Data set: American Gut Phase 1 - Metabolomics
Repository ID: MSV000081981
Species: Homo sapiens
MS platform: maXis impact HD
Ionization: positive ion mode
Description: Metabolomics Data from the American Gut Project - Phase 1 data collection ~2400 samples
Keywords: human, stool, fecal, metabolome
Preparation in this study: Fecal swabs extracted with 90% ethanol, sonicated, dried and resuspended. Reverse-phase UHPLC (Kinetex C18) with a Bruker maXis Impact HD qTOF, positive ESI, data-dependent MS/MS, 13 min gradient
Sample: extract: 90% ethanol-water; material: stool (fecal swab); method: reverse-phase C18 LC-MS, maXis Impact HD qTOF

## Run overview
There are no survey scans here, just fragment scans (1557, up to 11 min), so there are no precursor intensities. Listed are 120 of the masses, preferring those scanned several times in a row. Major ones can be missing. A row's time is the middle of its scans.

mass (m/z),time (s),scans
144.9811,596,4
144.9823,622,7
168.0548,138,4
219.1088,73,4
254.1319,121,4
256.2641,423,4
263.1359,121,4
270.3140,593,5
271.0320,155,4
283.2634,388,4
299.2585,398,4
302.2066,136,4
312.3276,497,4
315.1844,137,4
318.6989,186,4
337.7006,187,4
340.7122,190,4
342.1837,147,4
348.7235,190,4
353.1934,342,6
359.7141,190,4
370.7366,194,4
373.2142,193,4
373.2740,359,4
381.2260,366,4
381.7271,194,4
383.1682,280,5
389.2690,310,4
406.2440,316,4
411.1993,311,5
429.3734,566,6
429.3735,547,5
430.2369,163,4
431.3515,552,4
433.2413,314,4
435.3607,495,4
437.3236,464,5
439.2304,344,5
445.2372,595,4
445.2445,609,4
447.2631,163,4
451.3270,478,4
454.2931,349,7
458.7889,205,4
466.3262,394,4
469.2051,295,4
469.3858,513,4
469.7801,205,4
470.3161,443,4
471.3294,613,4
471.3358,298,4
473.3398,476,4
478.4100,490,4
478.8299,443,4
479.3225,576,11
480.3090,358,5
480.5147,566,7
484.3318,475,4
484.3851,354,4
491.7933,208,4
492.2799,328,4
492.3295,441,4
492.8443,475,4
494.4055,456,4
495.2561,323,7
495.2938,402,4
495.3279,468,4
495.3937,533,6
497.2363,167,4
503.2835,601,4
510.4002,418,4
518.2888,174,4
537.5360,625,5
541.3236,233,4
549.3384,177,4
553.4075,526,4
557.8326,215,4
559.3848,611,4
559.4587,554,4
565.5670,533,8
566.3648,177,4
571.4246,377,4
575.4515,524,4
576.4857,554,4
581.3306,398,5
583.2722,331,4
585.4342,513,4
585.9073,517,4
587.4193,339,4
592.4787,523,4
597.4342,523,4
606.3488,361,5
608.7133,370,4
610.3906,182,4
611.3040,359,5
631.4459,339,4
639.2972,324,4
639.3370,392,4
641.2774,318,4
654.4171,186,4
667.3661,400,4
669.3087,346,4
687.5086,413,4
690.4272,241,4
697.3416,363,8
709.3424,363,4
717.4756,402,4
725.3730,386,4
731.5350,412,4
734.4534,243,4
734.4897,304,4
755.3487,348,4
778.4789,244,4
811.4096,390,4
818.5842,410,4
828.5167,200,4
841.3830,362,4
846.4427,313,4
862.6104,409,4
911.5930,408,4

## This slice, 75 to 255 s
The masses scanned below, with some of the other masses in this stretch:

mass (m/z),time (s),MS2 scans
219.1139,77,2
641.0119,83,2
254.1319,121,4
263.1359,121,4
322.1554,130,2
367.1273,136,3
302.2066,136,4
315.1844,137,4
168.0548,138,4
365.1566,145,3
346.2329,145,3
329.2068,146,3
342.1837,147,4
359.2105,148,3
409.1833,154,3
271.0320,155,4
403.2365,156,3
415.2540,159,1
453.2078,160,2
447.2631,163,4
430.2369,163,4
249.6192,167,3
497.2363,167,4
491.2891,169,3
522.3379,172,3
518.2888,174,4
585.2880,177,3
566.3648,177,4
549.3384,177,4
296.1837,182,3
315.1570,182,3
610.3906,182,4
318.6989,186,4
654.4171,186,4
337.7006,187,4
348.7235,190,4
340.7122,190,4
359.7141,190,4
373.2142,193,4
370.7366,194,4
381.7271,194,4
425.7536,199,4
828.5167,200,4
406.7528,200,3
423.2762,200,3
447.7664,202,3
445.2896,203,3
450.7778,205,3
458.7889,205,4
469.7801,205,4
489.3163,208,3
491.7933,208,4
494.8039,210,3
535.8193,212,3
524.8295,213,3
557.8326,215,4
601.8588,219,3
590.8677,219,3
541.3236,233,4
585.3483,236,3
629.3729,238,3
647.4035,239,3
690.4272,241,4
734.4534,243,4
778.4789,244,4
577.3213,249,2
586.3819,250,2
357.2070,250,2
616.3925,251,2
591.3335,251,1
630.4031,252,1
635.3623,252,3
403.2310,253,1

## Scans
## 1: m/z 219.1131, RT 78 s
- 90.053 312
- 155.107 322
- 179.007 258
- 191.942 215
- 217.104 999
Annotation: Tentative composition C12H15N2O2+. A better scan would help confirm this.

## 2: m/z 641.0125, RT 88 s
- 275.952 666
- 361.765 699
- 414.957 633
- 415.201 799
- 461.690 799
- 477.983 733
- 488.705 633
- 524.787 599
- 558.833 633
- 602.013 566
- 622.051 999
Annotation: Reads as inorganic or metal-containing ion. Estimated probability 0.65.

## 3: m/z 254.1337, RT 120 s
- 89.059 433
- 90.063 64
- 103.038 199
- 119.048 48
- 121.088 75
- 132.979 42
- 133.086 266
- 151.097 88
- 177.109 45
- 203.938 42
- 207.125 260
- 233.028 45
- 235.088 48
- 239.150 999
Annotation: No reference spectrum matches. Formula: undetermined. Low-mass fragments fit 103.038 C4H7O3+, 89.059 C4H9O2+. Possible markers: 89.059 (polyethylene glycol unit).

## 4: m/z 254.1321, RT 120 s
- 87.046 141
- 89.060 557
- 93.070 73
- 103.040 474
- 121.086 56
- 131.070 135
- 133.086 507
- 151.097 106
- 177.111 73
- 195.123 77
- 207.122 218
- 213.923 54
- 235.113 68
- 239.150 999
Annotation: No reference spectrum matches. Formula: undetermined. Low-mass fragments fit 93.070 C7H9+.

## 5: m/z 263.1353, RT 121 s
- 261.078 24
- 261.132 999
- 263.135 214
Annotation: Tentative composition C12H20N2NaO3+. Another ion of the same compound would help confirm this.

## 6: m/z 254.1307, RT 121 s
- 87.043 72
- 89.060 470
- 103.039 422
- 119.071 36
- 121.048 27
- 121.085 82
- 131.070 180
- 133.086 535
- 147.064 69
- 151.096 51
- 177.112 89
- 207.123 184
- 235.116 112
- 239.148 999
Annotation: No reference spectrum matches. Formula: undetermined.

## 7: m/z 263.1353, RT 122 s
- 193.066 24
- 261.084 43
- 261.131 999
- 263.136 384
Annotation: Tentative composition C12H20N2NaO3+. Another ion of the same compound would help confirm this.

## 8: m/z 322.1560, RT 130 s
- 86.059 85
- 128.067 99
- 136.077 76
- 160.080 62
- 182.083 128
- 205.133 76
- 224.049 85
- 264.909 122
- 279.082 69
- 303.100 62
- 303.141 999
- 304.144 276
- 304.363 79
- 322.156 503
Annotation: Tentative composition C19H20N3O2+. A better scan would help confirm this.

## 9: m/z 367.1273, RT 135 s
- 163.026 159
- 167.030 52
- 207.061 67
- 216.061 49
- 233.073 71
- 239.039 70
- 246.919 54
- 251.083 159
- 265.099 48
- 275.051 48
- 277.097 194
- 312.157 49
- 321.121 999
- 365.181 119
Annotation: Tentative composition C20H19N2O5+. A better scan would help confirm this. Estimated probability 0.82.

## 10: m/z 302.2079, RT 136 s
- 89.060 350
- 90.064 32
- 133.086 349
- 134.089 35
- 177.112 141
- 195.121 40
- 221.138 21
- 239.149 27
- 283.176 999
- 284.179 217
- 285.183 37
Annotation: Probably not a sample metabolite as such: magnesium adduct ion, MgC16H31O2Na+. Estimated probability 0.53.

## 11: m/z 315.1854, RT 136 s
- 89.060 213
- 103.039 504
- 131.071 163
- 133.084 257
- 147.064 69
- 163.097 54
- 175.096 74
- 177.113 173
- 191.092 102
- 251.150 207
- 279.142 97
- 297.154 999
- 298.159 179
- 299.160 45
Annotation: Probably not a sample metabolite as such: magnesium adduct ion, MgC15H31O3S+. Estimated probability 0.50.

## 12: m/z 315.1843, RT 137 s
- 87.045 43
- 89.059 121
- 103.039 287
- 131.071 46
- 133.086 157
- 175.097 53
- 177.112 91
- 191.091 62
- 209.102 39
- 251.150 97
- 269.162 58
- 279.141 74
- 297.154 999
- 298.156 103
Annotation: Probably not a sample metabolite as such: magnesium adduct ion, MgC15H31O3S+. Estimated probability 0.50.

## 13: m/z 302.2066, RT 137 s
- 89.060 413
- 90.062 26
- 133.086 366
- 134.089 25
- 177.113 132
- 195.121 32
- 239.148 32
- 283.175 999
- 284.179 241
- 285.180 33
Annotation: Probably not a sample metabolite as such: magnesium adduct ion, MgC16H31O2Na+. Estimated probability 0.53.

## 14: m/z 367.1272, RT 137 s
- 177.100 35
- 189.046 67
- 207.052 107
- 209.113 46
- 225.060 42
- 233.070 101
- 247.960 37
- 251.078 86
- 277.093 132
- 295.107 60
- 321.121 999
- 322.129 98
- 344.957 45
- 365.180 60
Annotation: Tentative composition C20H19N2O5+. A better scan would help confirm this. Estimated probability 0.81.

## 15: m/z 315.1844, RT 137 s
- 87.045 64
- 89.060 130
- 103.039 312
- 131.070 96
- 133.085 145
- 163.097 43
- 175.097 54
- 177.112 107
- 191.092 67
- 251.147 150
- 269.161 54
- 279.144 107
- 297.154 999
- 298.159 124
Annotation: Probably not a sample metabolite as such: magnesium adduct ion, MgC15H31O3S+. Estimated probability 0.50.

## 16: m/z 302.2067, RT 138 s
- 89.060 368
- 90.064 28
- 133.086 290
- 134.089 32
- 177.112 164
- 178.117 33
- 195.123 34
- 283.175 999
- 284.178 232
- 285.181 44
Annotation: Probably not a sample metabolite as such: magnesium adduct ion, MgC16H31O2Na+. Estimated probability 0.53.

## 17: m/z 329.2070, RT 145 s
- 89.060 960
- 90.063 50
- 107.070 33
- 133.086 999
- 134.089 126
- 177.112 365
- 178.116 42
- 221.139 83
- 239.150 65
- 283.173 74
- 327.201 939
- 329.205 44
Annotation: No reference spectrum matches. Formula: undetermined. Low-mass fragments fit 89.060 C4H9O2+. Possible markers: 89.060 (polyethylene glycol unit).

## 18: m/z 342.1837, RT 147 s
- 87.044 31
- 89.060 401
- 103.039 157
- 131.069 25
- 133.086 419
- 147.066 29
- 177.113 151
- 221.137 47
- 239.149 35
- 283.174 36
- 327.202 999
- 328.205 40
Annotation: Probably not a sample metabolite as such: magnesium adduct ion, MgC18H28N3S+. Estimated probability 0.64.

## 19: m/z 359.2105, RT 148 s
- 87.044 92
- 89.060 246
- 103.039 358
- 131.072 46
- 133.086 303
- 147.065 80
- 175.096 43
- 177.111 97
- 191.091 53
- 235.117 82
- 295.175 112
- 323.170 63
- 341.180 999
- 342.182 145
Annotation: Probably not a sample metabolite as such: magnesium adduct ion, MgC17H35O4S+. Estimated probability 0.81.

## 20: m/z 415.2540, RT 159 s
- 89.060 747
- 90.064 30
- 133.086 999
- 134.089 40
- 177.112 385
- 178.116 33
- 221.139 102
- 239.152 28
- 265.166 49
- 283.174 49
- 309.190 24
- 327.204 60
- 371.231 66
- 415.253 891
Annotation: Assigned product ions: 177.112 C8H17O4+, 89.060 C4H9O2+. Nonaethylene glycol, C18H38O10, [M+H]+, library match (level 2). SMILES OCCOCCOCCOCCOCCOCCOCCOCCOCCO. Belongs to Organic oxygen compounds > Organooxygen compounds.

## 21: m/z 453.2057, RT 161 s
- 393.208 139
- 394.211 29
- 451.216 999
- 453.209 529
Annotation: Comes out with scan 20, and together they fit one molecule, C18H38O10, as [M+H]+ there and [M+K]+ here. Without that clue: Tentative composition C24H31F2O6+. A better scan would help confirm this. Some main peaks are unassigned, so the spectrum may be mixed.

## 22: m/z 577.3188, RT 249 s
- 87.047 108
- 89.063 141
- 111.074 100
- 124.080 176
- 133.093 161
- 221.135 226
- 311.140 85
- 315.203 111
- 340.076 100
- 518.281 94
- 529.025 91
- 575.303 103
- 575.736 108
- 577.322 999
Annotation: Tentative composition C28H49O12+. A better scan would help confirm this.

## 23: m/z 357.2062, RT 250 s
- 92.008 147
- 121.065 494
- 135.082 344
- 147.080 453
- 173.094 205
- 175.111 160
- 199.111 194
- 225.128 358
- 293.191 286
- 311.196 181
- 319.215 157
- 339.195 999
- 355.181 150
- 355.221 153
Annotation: Fragment formulas: 339.195 C22H27O3+, 147.080 C10H11O+, 121.065 C8H9O+. Tentatively vamorolone, CC1CC2C3CCC4=CC(=O)C=CC4(C)C3=CCC2(C)C1(O)C(=O)CO (C22H28O4, [M+H]+). Estimated probability 0.57.
Ranked candidates for C22H28O4 [M+H]+:
  vamorolone, CC1CC2C3CCC4=CC(=O)C=CC4(C)C3=CCC2(C)C1(O)C(=O)CO, p=0.57
  CC1CC2C3CCC4=CC(=O)C=CC4(C)C3=CCC2(C)C12OC2(O)CO, p=0.04
  CC(=O)C1(O)CCC2C3CC(C)C4=CC(=O)C=CC4(C)C34OC4CC21C, p=0.03
  other, p=0.36

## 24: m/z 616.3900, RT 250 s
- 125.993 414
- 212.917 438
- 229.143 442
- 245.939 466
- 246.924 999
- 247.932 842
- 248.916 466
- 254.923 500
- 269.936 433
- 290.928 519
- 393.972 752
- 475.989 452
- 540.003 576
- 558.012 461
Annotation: Tentative composition C28H58NO13+. A better scan would help confirm this. Some main peaks are unassigned, so the spectrum may be mixed.

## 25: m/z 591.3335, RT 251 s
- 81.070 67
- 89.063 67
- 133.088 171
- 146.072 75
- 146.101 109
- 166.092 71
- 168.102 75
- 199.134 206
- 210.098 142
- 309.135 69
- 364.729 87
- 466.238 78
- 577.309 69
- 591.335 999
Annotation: Tentative composition C27H52NaO12+. Another ion of the same compound would help confirm this.

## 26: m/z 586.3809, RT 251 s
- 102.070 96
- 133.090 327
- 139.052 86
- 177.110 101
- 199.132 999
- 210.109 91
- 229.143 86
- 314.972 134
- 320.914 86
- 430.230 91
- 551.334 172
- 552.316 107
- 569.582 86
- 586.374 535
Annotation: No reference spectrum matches. Formula: undetermined.

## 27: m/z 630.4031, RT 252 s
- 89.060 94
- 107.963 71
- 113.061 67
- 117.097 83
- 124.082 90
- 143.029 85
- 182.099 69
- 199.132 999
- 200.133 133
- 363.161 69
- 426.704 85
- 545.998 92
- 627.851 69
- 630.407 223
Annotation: Likely formula C29H56O13 ([M+NH4]+, ion C29H60NO13+). A better scan would help confirm this. Estimated probability 0.73.

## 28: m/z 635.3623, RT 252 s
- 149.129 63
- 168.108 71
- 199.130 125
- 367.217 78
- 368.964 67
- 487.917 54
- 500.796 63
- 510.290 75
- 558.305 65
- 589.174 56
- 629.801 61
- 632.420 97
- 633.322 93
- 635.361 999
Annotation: Comes out with scan 27, and together they fit one molecule, C29H56O13, as [M+NH4]+ there and [M+Na]+ here. So this ion is probably C29H56NaO13+.

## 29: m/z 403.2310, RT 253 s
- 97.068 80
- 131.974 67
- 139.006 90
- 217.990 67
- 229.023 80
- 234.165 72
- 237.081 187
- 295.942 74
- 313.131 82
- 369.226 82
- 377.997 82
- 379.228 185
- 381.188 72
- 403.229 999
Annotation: Tentative composition C24H35O3S+.

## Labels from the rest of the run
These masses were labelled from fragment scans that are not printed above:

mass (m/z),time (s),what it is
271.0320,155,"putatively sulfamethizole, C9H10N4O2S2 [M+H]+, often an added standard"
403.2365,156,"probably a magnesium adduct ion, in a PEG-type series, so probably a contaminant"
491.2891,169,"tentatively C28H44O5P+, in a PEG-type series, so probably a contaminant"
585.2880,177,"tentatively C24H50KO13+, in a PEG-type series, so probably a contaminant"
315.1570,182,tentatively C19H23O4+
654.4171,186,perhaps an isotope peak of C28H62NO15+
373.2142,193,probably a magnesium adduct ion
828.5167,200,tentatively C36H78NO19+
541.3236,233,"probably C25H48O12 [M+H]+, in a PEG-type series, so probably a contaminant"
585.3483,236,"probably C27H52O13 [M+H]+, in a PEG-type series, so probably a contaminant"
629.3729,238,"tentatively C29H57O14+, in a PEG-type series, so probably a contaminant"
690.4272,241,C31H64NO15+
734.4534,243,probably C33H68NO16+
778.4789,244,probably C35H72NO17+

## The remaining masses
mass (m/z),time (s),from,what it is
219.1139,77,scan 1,tentatively C12H15N2O2+
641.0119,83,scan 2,probably an inorganic or metal-containing ion
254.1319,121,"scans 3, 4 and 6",unknown
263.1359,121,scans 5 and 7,tentatively C12H20N2NaO3+
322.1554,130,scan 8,tentatively C19H20N3O2+
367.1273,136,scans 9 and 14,tentatively C20H19N2O5+
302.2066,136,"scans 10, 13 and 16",probably a magnesium adduct ion
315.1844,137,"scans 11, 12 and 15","probably a magnesium adduct ion, in a PEG-type series, so probably a contaminant"
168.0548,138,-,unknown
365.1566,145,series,"likely an ethoxylated polymer, one of a series 44.026 Da apart in neutral mass"
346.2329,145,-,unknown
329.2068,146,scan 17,unknown
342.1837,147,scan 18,"probably a magnesium adduct ion, in a PEG-type series, so probably a contaminant"
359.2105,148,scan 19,"probably a magnesium adduct ion, in a PEG-type series, so probably a contaminant"
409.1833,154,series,"likely an ethoxylated polymer, one of a series 44.026 Da apart in neutral mass"
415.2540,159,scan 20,"putatively Nonaethylene glycol, C18H38O10 [M+H]+, usually a lab contaminant"
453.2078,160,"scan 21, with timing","tentatively C24H31F2O6+ (the spectrum may be mixed), though it may just be [M+K]+ of the molecule that gives 415.2540 (putatively Nonaethylene glycol), usually a lab contaminant"
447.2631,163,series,"likely an ethoxylated polymer, one of a series 44.026 Da apart in neutral mass"
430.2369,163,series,"likely an ethoxylated polymer, one of a series 44.026 Da apart in neutral mass"
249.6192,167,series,"likely an ethoxylated polymer, one of a series 44.026 Da apart in neutral mass"
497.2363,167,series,"likely an ethoxylated polymer, one of a series 44.026 Da apart in neutral mass"
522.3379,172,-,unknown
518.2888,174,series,"likely an ethoxylated polymer, one of a series 44.026 Da apart in neutral mass"
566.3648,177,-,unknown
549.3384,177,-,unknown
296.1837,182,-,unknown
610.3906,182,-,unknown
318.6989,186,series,"likely an ethoxylated polymer, one of a series 44.026 Da apart in neutral mass"
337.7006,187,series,"likely an ethoxylated polymer, one of a series 44.026 Da apart in neutral mass"
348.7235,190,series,"likely an ethoxylated polymer, one of a series 44.026 Da apart in neutral mass"
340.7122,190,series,"likely an ethoxylated polymer, one of a series 44.026 Da apart in neutral mass"
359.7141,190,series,"likely an ethoxylated polymer, one of a series 44.026 Da apart in neutral mass"
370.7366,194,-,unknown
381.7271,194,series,"likely an ethoxylated polymer, one of a series 44.026 Da apart in neutral mass"
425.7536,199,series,"likely an ethoxylated polymer, one of a series 44.026 Da apart in neutral mass"
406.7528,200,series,"likely an ethoxylated polymer, one of a series 44.026 Da apart in neutral mass"
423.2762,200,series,"likely an ethoxylated polymer, one of a series 44.026 Da apart in neutral mass"
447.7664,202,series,"likely an ethoxylated polymer, one of a series 44.026 Da apart in neutral mass"
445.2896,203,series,"likely an ethoxylated polymer, one of a series 44.026 Da apart in neutral mass"
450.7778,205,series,"likely an ethoxylated polymer, one of a series 44.026 Da apart in neutral mass"
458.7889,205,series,"likely an ethoxylated polymer, one of a series 44.026 Da apart in neutral mass"
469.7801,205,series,"likely an ethoxylated polymer, one of a series 44.026 Da apart in neutral mass"
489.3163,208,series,"likely an ethoxylated polymer, one of a series 44.026 Da apart in neutral mass"
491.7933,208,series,"likely an ethoxylated polymer, one of a series 44.026 Da apart in neutral mass"
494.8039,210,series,"likely an ethoxylated polymer, one of a series 44.026 Da apart in neutral mass"
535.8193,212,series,"likely an ethoxylated polymer, one of a series 44.026 Da apart in neutral mass"
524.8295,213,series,"likely an ethoxylated polymer, one of a series 44.026 Da apart in neutral mass"
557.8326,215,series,"likely an ethoxylated polymer, one of a series 44.026 Da apart in neutral mass"
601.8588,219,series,"likely an ethoxylated polymer, one of a series 44.026 Da apart in neutral mass"
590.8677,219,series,"likely an ethoxylated polymer, one of a series 44.026 Da apart in neutral mass"
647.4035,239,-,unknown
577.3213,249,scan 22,tentatively C28H49O12+
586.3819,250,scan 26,unknown
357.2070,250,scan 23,"tentatively vamorolone, C22H28O4 [M+H]+"
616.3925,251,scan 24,tentatively C28H58NO13+ (the spectrum may be mixed)
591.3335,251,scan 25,tentatively C27H52NaO12+
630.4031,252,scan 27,probably C29H56O13 [M+NH4]+
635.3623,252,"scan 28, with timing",probably [M+Na]+ of the molecule that gives 630.4031 (C29H56O13)
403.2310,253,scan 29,tentatively C24H35O3S+

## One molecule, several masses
- At 252 s, 2 masses probably come from one molecule, C29H56O13: 630.4031 [M+NH4]+ and 635.3623 [M+Na]+.